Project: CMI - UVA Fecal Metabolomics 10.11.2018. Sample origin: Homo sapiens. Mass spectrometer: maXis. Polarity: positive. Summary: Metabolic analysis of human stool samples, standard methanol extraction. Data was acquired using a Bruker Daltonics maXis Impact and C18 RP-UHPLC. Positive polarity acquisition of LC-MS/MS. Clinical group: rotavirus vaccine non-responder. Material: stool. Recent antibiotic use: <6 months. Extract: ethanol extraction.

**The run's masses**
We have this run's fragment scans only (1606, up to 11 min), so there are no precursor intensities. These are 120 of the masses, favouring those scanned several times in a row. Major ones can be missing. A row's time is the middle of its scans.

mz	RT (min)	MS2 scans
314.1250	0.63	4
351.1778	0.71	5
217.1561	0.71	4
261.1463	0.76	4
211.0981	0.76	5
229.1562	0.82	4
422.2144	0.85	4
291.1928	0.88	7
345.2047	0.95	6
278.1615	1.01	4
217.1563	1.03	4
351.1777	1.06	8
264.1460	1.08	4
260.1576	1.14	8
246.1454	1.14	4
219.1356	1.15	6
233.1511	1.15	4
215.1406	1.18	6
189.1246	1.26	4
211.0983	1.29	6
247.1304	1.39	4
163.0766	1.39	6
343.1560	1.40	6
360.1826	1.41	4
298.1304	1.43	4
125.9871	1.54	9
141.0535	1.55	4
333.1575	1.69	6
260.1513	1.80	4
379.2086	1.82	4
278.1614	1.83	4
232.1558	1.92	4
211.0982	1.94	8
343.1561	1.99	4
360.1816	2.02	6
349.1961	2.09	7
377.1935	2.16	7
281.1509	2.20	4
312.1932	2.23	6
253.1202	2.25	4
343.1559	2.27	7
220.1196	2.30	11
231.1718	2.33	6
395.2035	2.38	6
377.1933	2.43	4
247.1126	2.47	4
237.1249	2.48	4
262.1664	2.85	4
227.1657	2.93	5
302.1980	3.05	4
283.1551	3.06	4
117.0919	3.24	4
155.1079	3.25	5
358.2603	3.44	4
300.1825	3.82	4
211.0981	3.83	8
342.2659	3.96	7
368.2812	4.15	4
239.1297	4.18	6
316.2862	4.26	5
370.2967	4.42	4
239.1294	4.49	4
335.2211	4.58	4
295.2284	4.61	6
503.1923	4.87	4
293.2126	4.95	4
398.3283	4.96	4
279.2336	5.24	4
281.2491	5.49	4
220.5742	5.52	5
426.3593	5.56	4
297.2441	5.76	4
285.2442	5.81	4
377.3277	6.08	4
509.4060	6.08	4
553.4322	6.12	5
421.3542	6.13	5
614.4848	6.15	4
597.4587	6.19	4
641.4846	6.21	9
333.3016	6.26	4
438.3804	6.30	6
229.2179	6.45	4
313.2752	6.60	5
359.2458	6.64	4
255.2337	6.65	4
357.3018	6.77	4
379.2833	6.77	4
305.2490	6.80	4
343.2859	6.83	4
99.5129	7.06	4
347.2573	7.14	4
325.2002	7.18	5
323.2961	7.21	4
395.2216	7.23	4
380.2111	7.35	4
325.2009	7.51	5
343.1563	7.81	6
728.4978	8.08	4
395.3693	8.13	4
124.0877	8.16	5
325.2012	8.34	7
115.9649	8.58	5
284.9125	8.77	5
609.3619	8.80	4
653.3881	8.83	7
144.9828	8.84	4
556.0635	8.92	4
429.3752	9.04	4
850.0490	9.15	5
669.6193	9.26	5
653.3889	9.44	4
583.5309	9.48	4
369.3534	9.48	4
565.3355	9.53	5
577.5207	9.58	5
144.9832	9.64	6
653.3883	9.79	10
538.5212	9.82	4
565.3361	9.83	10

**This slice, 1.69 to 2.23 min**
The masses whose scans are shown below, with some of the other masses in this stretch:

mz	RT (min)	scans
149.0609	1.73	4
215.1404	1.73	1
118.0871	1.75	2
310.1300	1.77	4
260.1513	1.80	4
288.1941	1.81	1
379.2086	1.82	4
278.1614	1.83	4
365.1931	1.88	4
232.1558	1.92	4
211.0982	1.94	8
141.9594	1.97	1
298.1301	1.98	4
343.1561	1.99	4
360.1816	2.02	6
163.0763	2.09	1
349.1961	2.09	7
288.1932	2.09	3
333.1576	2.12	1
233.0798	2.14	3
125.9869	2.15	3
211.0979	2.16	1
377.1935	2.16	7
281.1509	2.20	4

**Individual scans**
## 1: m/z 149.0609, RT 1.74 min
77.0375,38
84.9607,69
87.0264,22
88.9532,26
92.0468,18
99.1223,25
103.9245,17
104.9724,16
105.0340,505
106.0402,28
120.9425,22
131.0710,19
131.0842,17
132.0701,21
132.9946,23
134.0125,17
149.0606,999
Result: C9H9O2+; most likely C9H8O2 as [M+H]+. No structure assigned.
Possible structures for C9H8O2 [M+H]+ (probability): Cinnamic acid, O=C(O)C=Cc1ccccc1, p=0.39 | Vinyl benzoate, C=COC(=O)c1ccccc1, p=0.11 | other, p=0.50
Peak formulas, by exact mass: 149.0606 C9H9O2+ precursor | 105.0340 C7H5O+

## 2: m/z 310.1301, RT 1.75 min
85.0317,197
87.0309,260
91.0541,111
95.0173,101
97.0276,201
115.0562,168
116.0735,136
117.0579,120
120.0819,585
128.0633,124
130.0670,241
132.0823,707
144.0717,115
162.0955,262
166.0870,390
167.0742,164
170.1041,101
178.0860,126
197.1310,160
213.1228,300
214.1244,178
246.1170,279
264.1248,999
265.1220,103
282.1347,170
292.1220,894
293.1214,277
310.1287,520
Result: Tentative composition C15H20NO6+. This scan alone may not settle the call.

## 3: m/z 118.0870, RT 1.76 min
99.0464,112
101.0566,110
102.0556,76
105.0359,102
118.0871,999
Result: The ion is C5H12NO2+.

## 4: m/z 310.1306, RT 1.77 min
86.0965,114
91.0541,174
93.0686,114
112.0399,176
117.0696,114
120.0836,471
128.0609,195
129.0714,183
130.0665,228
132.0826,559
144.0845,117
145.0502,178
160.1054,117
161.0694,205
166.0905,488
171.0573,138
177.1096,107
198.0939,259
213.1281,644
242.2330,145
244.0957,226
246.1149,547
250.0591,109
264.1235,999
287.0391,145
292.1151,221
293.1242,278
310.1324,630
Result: C15H20NO6+; most likely C15H19NO6 as [M+H]+. No structure assigned.

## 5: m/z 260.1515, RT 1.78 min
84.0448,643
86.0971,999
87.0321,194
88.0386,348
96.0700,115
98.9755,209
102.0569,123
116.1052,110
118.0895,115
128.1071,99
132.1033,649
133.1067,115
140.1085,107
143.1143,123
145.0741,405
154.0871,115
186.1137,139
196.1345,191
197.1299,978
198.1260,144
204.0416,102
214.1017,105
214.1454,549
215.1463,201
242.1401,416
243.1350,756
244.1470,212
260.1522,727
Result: Tentative composition C12H22NO5+. Class: Carboxylic acids and derivatives.
Peak formulas, by exact mass: 260.1522 C12H22NO5+ precursor | 242.1401 C12H20NO4+ | 214.1454 C11H20NO3+ | 196.1345 C11H18NO2+ | 186.1137 C9H16NO3+ | 154.0871 C8H12NO2+ | 140.1085 C8H14NO+ | 132.1033 C6H14NO2+ | 128.1071 C7H14NO+ | 86.0971 C5H12N+ | 84.0448 C4H6NO+

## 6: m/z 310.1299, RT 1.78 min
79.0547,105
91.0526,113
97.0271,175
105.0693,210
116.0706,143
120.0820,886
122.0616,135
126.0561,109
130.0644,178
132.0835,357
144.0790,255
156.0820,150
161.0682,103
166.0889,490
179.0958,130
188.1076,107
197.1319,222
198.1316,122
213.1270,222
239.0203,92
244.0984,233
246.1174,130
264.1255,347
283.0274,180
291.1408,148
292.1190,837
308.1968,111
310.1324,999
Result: The ion is C15H20NO6+.
Peak formulas, by exact mass: 310.1324 C15H20NO6+ precursor | 292.1190 C15H18NO5+ | 264.1255 C14H18NO4+ | 244.0984 C14H14NO3+ | 188.1076 C12H14NO+ | 179.0958 C10H13NO2+• | 156.0820 C11H10N+ | 126.0561 C6H8NO2+ | 122.0616 C7H8NO+ | 120.0820 C8H10N+ | 116.0706 C5H10NO2+ | 79.0547 C6H7+

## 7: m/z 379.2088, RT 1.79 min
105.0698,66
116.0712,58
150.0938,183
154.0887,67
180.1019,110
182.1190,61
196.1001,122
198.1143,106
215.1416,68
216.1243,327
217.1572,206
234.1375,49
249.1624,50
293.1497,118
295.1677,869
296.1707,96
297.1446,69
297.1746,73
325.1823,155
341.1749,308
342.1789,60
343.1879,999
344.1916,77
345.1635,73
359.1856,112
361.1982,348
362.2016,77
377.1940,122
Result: C16H31N2O8+; most likely C16H30N2O8 as [M+H]+. No structure assigned. Class: Carboxylic acids and derivatives.
Possible structures for C16H30N2O8 [M+H]+ (probability): CC(C)C(NC(=O)C(NCC(=O)C(O)C(O)C(O)CO)C(C)C)C(=O)O (in silico), p=0.15 | CC(C)C(NC(=O)C(NCC1(O)OCC(O)C(O)C1O)C(C)C)C(=O)O (in silico), p=0.04 | other, p=0.81
Peak formulas, by exact mass: 361.1982 C16H29N2O7+ | 343.1879 C16H27N2O6+ | 297.1446 C14H21N2O5+ | 295.1677 C15H23N2O4+ | 293.1497 C15H21N2O4+ | 249.1624 C14H21N2O2+ | 217.1572 C10H21N2O3+ | 216.1243 C10H18NO4+ | 215.1416 C10H19N2O3+ | 198.1143 C10H16NO3+ | 196.1001 C13H12N2+• | 182.1190 C10H16NO2+ | 180.1019 C10H14NO2+ | 116.0712 C5H10NO2+ | 105.0698 C8H9+

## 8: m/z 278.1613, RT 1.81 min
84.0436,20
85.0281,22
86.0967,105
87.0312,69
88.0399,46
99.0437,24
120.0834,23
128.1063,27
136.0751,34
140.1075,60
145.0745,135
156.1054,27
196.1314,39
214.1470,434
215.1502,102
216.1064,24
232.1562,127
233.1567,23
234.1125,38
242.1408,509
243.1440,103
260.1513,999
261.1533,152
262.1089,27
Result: C12H24NO6+; most likely C12H23NO6 as [M+H]+. No structure assigned.
Peak formulas, by exact mass: 260.1513 C12H22NO5+ | 242.1408 C12H20NO4+ | 232.1562 C11H22NO4+ | 140.1075 C8H14NO+ | 88.0399 C3H6NO2+ | 86.0967 C5H12N+

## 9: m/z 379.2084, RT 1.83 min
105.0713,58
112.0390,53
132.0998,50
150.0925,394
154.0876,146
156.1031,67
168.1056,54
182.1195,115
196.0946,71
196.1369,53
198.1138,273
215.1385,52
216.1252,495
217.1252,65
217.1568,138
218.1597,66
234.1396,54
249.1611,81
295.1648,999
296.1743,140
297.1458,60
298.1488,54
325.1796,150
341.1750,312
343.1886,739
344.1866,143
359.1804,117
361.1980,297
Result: C16H31N2O8+; most likely C16H30N2O8 as [M+H]+. No structure assigned. Class: Carboxylic acids and derivatives.
Possible structures for C16H30N2O8 [M+H]+ (probability): CC(C)C(NC(=O)C(NCC(=O)C(O)C(O)C(O)CO)C(C)C)C(=O)O (in silico), p=0.15 | CC(C)C(NC(=O)C(NCC1(O)OCC(O)C(O)C1O)C(C)C)C(=O)O (in silico), p=0.04 | other, p=0.81
Peak formulas, by exact mass: 361.1980 C16H29N2O7+ | 343.1886 C16H27N2O6+ | 325.1796 C16H25N2O5+ | 297.1458 C14H21N2O5+ | 296.1743 C15H24N2O4+• | 249.1611 C14H21N2O2+ | 217.1568 C10H21N2O3+ | 216.1252 C10H18NO4+ | 198.1138 C10H16NO3+ | 182.1195 C10H16NO2+ | 156.1031 C8H14NO2+ | 154.0876 C8H12NO2+ | 150.0925 C9H12NO+ | 112.0390 C5H6NO2+ | 105.0713 C8H9+

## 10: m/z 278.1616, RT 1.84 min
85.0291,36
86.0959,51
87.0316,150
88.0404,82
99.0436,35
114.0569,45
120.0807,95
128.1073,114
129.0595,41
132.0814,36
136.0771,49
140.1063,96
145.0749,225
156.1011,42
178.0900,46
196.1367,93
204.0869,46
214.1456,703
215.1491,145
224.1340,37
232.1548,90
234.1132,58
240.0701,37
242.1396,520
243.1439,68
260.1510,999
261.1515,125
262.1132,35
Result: C12H24NO6+; most likely C12H23NO6 as [M+H]+. No structure assigned.
Peak formulas, by exact mass: 260.1510 C12H22NO5+ | 242.1396 C12H20NO4+ | 232.1548 C11H22NO4+ | 214.1456 C11H20NO3+ | 204.0869 C8H14NO5+ | 136.0771 C8H10NO+ | 128.1073 C7H14NO+ | 120.0807 C8H10N+ | 88.0404 C3H6NO2+ | 86.0959 C5H12N+

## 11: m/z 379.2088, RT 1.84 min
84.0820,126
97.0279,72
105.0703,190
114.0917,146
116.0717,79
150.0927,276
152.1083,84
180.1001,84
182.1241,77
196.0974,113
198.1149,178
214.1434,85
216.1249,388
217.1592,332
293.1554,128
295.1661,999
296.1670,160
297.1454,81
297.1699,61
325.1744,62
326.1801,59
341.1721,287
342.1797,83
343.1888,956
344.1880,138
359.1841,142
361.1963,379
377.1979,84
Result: C16H31N2O8+; most likely C16H30N2O8 as [M+H]+. No structure assigned. Class: Carboxylic acids and derivatives.
Possible structures for C16H30N2O8 [M+H]+ (probability): CC(C)C(NC(=O)C(NCC(=O)C(O)C(O)C(O)CO)C(C)C)C(=O)O (in silico), p=0.15 | CC(C)C(NC(=O)C(NCC1(O)OCC(O)C(O)C1O)C(C)C)C(=O)O (in silico), p=0.04 | other, p=0.81
Peak formulas, by exact mass: 343.1888 C16H27N2O6+ | 297.1454 C14H21N2O5+ | 295.1661 C15H23N2O4+ | 217.1592 C15H21O+ | 216.1249 C10H18NO4+ | 198.1149 C10H16NO3+ | 196.0974 C10H14NO3+ | 152.1083 C9H14NO+ | 150.0927 C9H12NO+ | 116.0717 C5H10NO2+ | 114.0917 C6H12NO+ | 105.0703 C8H9+ | 84.0820 C5H10N+

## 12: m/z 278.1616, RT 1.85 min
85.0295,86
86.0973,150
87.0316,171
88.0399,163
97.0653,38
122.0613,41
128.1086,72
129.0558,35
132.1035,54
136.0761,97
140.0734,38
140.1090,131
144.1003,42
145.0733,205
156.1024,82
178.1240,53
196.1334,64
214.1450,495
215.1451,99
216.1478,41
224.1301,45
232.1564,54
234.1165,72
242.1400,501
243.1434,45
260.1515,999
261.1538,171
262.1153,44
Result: C12H24NO6+; most likely C12H23NO6 as [M+H]+. No structure assigned.
Peak formulas, by exact mass: 260.1515 C12H22NO5+ | 242.1400 C12H20NO4+ | 232.1564 C11H22NO4+ | 224.1301 C12H18NO3+ | 214.1450 C11H20NO3+ | 196.1334 C11H18NO2+ | 178.1240 C11H16NO+ | 156.1024 C8H14NO2+ | 136.0761 C8H10NO+ | 132.1035 C6H14NO2+ | 128.1086 C7H14NO+ | 122.0613 C7H8NO+ | 88.0399 C3H6NO2+ | 86.0973 C5H12N+ | 85.0295 C4H5O2+

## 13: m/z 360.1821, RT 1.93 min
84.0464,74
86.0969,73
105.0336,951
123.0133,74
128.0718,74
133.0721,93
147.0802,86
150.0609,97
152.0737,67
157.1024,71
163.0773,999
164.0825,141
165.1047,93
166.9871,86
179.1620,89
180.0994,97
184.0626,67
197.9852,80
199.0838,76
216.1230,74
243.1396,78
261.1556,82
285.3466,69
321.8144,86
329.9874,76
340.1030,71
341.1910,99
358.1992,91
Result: The ion is C20H26NO5+.
Peak formulas, by exact mass: 243.1396 C16H19O2+ | 216.1230 C10H18NO4+ | 184.0626 C8H10NO4+ | 163.0773 C10H11O2+ | 157.1024 C12H13+ | 128.0718 C6H10NO2+ | 105.0336 C7H5O+ | 86.0969 C5H12N+

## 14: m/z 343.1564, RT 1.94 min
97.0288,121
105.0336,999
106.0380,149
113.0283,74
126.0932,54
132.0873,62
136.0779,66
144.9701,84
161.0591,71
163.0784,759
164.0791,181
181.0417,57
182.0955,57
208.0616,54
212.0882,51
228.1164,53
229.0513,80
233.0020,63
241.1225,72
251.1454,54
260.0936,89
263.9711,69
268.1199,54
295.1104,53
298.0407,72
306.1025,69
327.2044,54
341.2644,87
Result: Likely Di(propylene glycol) dibenzoate, CC(COCC(C)OC(=O)c1ccccc1)OC(=O)c1ccccc1 or a close isomer (C20H22O5, [M+H]+). Class: Benzene and substituted derivatives.
Possible structures for C20H22O5 [M+H]+ (probability): Di(propylene glycol) dibenzoate, CC(COCC(C)OC(=O)c1ccccc1)OC(=O)c1ccccc1, p=0.43 | 2-(2-benzoyloxypropoxy)propyl benzoate, CC(COC(=O)c1ccccc1)OCC(C)OC(=O)c1ccccc1, p=0.10 | 3-(3-benzoyloxypropoxy)propyl benzoate, O=C(OCCCOCCCOC(=O)c1ccccc1)c1ccccc1, p=0.08 | other, p=0.39
Peak formulas, by exact mass: 251.1454 C18H19O+ | 241.1225 C16H17O2+ | 229.0513 C13H9O4+ | 105.0336 C7H5O+ | 97.0288 C5H5O2+

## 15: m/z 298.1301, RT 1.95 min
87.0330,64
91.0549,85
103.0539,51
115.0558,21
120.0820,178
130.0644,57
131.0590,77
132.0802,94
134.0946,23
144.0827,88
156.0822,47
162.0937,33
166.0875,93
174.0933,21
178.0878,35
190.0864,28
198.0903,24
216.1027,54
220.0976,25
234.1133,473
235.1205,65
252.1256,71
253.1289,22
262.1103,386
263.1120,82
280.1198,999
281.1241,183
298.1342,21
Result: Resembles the [M+H]+ spectrum of a known compound (O=CC(NC(Cc1ccccc1)C(=O)O)C(O)C(O)C(O)CO, m/z 328.1391); the precursor differs by -CH2O. Ion C14H20NO6+, neutral C14H19NO6. The scaffold is a hypothesis.
Peak formulas, by exact mass: 280.1198 C14H18NO5+ | 262.1103 C14H16NO4+ | 252.1256 C13H18NO4+ | 234.1133 C13H16NO3+ | 220.0976 C12H14NO3+ | 216.1027 C13H14NO2+ | 190.0864 C11H12NO2+ | 178.0878 C10H12NO2+ | 174.0933 C11H12NO+ | 166.0875 C9H12NO2+ | 156.0822 C11H10N+ | 144.0827 C10H10N+ | 120.0820 C8H10N+ | 103.0539 C8H7+ | 91.0549 C7H7+

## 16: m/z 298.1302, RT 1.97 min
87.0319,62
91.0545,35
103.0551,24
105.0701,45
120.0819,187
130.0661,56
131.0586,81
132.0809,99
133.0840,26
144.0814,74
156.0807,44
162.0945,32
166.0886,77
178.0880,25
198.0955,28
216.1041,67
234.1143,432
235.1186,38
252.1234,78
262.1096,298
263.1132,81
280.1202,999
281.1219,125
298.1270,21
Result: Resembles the [M+H]+ spectrum of a known compound (O=CC(NC(Cc1ccccc1)C(=O)O)C(O)C(O)C(O)CO, m/z 328.1391); the precursor differs by -CH2O. So [M+H]+ of C14H19NO6. The scaffold is a hypothesis.
Peak formulas, by exact mass: 298.1270 C14H20NO6+ precursor | 280.1202 C14H18NO5+ | 262.1096 C14H16NO4+ | 252.1234 C13H18NO4+ | 234.1143 C13H16NO3+ | 216.1041 C13H14NO2+ | 178.0880 C10H12NO2+ | 144.0814 C10H10N+ | 132.0809 C9H10N+ | 130.0661 C9H8N+ | 120.0819 C8H10N+ | 105.0701 C8H9+ | 103.0551 C8H7+ | 91.0545 C7H7+

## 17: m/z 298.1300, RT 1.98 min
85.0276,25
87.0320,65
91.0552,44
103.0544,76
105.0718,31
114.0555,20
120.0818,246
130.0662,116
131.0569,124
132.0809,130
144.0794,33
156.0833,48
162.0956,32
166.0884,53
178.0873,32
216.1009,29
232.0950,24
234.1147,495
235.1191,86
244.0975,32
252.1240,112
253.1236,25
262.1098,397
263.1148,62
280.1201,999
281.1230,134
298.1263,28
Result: Level 3: related to the [M+H]+ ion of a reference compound, O=CC(NC(Cc1ccccc1)C(=O)O)C(O)C(O)C(O)CO, with -CH2O (-30.0106 Da). So [M+H]+ of C14H19NO6. Treat the relationship as a lead only.
Peak formulas, by exact mass: 280.1201 C14H18NO5+ | 262.1098 C14H16NO4+ | 252.1240 C13H18NO4+ | 244.0975 C14H14NO3+ | 234.1147 C13H16NO3+ | 178.0873 C10H12NO2+ | 132.0809 C9H10N+ | 130.0662 C9H8N+ | 120.0818 C8H10N+ | 114.0555 C5H8NO2+ | 103.0544 C8H7+ | 91.0552 C7H7+

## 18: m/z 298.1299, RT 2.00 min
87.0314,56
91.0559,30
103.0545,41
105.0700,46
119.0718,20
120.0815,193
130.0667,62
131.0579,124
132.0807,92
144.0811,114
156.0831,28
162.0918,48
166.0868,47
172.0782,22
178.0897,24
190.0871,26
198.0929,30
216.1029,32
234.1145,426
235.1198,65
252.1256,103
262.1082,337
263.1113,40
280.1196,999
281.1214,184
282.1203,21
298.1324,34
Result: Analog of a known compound (O=CC(NC(Cc1ccccc1)C(=O)O)C(O)C(O)C(O)CO); mass difference -30.0106, -CH2O. That gives C14H19NO6 ([M+H]+). Treat the relationship as a lead only.
Peak formulas, by exact mass: 298.1324 C14H20NO6+ precursor | 280.1196 C14H18NO5+ | 262.1082 C14H16NO4+ | 252.1256 C13H18NO4+ | 234.1145 C13H16NO3+ | 216.1029 C13H14NO2+ | 198.0929 C13H12NO+ | 190.0871 C11H12NO2+ | 166.0868 C9H12NO2+ | 162.0918 C10H12NO+ | 144.0811 C10H10N+ | 132.0807 C9H10N+ | 130.0667 C9H8N+ | 120.0815 C8H10N+ | 105.0700 C8H9+ | 103.0545 C8H7+

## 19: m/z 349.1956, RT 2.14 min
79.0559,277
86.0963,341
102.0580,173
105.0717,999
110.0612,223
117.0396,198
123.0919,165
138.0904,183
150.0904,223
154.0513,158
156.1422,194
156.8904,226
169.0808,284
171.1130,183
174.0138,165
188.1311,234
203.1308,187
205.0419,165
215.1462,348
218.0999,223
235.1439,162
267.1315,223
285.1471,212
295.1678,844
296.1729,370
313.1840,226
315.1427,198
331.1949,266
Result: Fragments with one fitting formula: 123.0919 C7H11N2+, 110.0612 C6H8NO+, 86.0963 C5H12N+. Possible markers: 86.0963 (leucine or isoleucine immonium).

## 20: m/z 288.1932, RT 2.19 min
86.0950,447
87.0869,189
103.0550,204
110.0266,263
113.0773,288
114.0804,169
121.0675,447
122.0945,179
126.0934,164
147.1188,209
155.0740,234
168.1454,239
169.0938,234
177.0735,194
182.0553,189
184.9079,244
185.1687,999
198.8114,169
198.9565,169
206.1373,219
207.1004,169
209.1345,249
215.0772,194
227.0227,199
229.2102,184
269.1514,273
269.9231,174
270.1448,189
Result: No annotation.

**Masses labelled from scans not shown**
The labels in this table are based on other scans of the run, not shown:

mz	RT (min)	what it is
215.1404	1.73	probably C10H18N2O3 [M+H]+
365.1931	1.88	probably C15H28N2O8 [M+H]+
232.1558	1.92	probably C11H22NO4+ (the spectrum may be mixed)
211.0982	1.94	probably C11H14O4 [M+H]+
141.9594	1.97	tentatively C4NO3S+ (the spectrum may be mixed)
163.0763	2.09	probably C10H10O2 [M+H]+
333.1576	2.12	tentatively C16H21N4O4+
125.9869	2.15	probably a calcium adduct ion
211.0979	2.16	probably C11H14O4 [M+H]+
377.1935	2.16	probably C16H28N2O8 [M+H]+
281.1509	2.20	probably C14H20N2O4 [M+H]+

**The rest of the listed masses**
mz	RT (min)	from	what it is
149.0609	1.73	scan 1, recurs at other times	probably C9H8O2 [M+H]+ (perhaps background, or a peak's tail)
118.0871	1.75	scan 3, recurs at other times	probably C5H12NO2+ (perhaps background, or a peak's tail)
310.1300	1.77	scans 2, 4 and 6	probably C15H19NO6 [M+H]+
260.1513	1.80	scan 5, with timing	probably [M+H-H2O]+ of the molecule that gives 278.1614 (C12H23NO6)
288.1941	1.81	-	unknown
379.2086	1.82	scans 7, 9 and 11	probably C16H30N2O8 [M+H]+
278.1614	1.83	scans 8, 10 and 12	probably C12H23NO6 [M+H]+
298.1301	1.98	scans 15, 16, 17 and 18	probably C14H19NO6 [M+H]+
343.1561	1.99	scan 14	likely Di(propylene glycol) dibenzoate or an isomer, C20H22O5 [M+H]+, usually a lab contaminant
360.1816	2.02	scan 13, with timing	probably [M+NH4]+ of the molecule that gives 343.1561 (likely Di(propylene glycol) dibenzoate or an isomer), usually a lab contaminant
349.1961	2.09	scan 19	unknown
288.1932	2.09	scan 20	unknown
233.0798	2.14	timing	probably [M+Na]+ of the molecule that gives 211.0979 (C11H14O4)

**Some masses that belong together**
- At 1.83 min, 2 masses probably come from one molecule, C12H23NO6: 278.1614 [M+H]+ and 260.1513 [M+H-H2O]+.
- At 1.99 min, 2 masses probably come from one molecule, likely Di(propylene glycol) dibenzoate or an isomer (C20H22O5), usually a lab contaminant: 343.1561 [M+H]+ and 360.1816 [M+NH4]+.
- At 2.16 min, 2 masses probably come from one molecule, C11H14O4: 211.0979 [M+H]+ and 233.0798 [M+Na]+.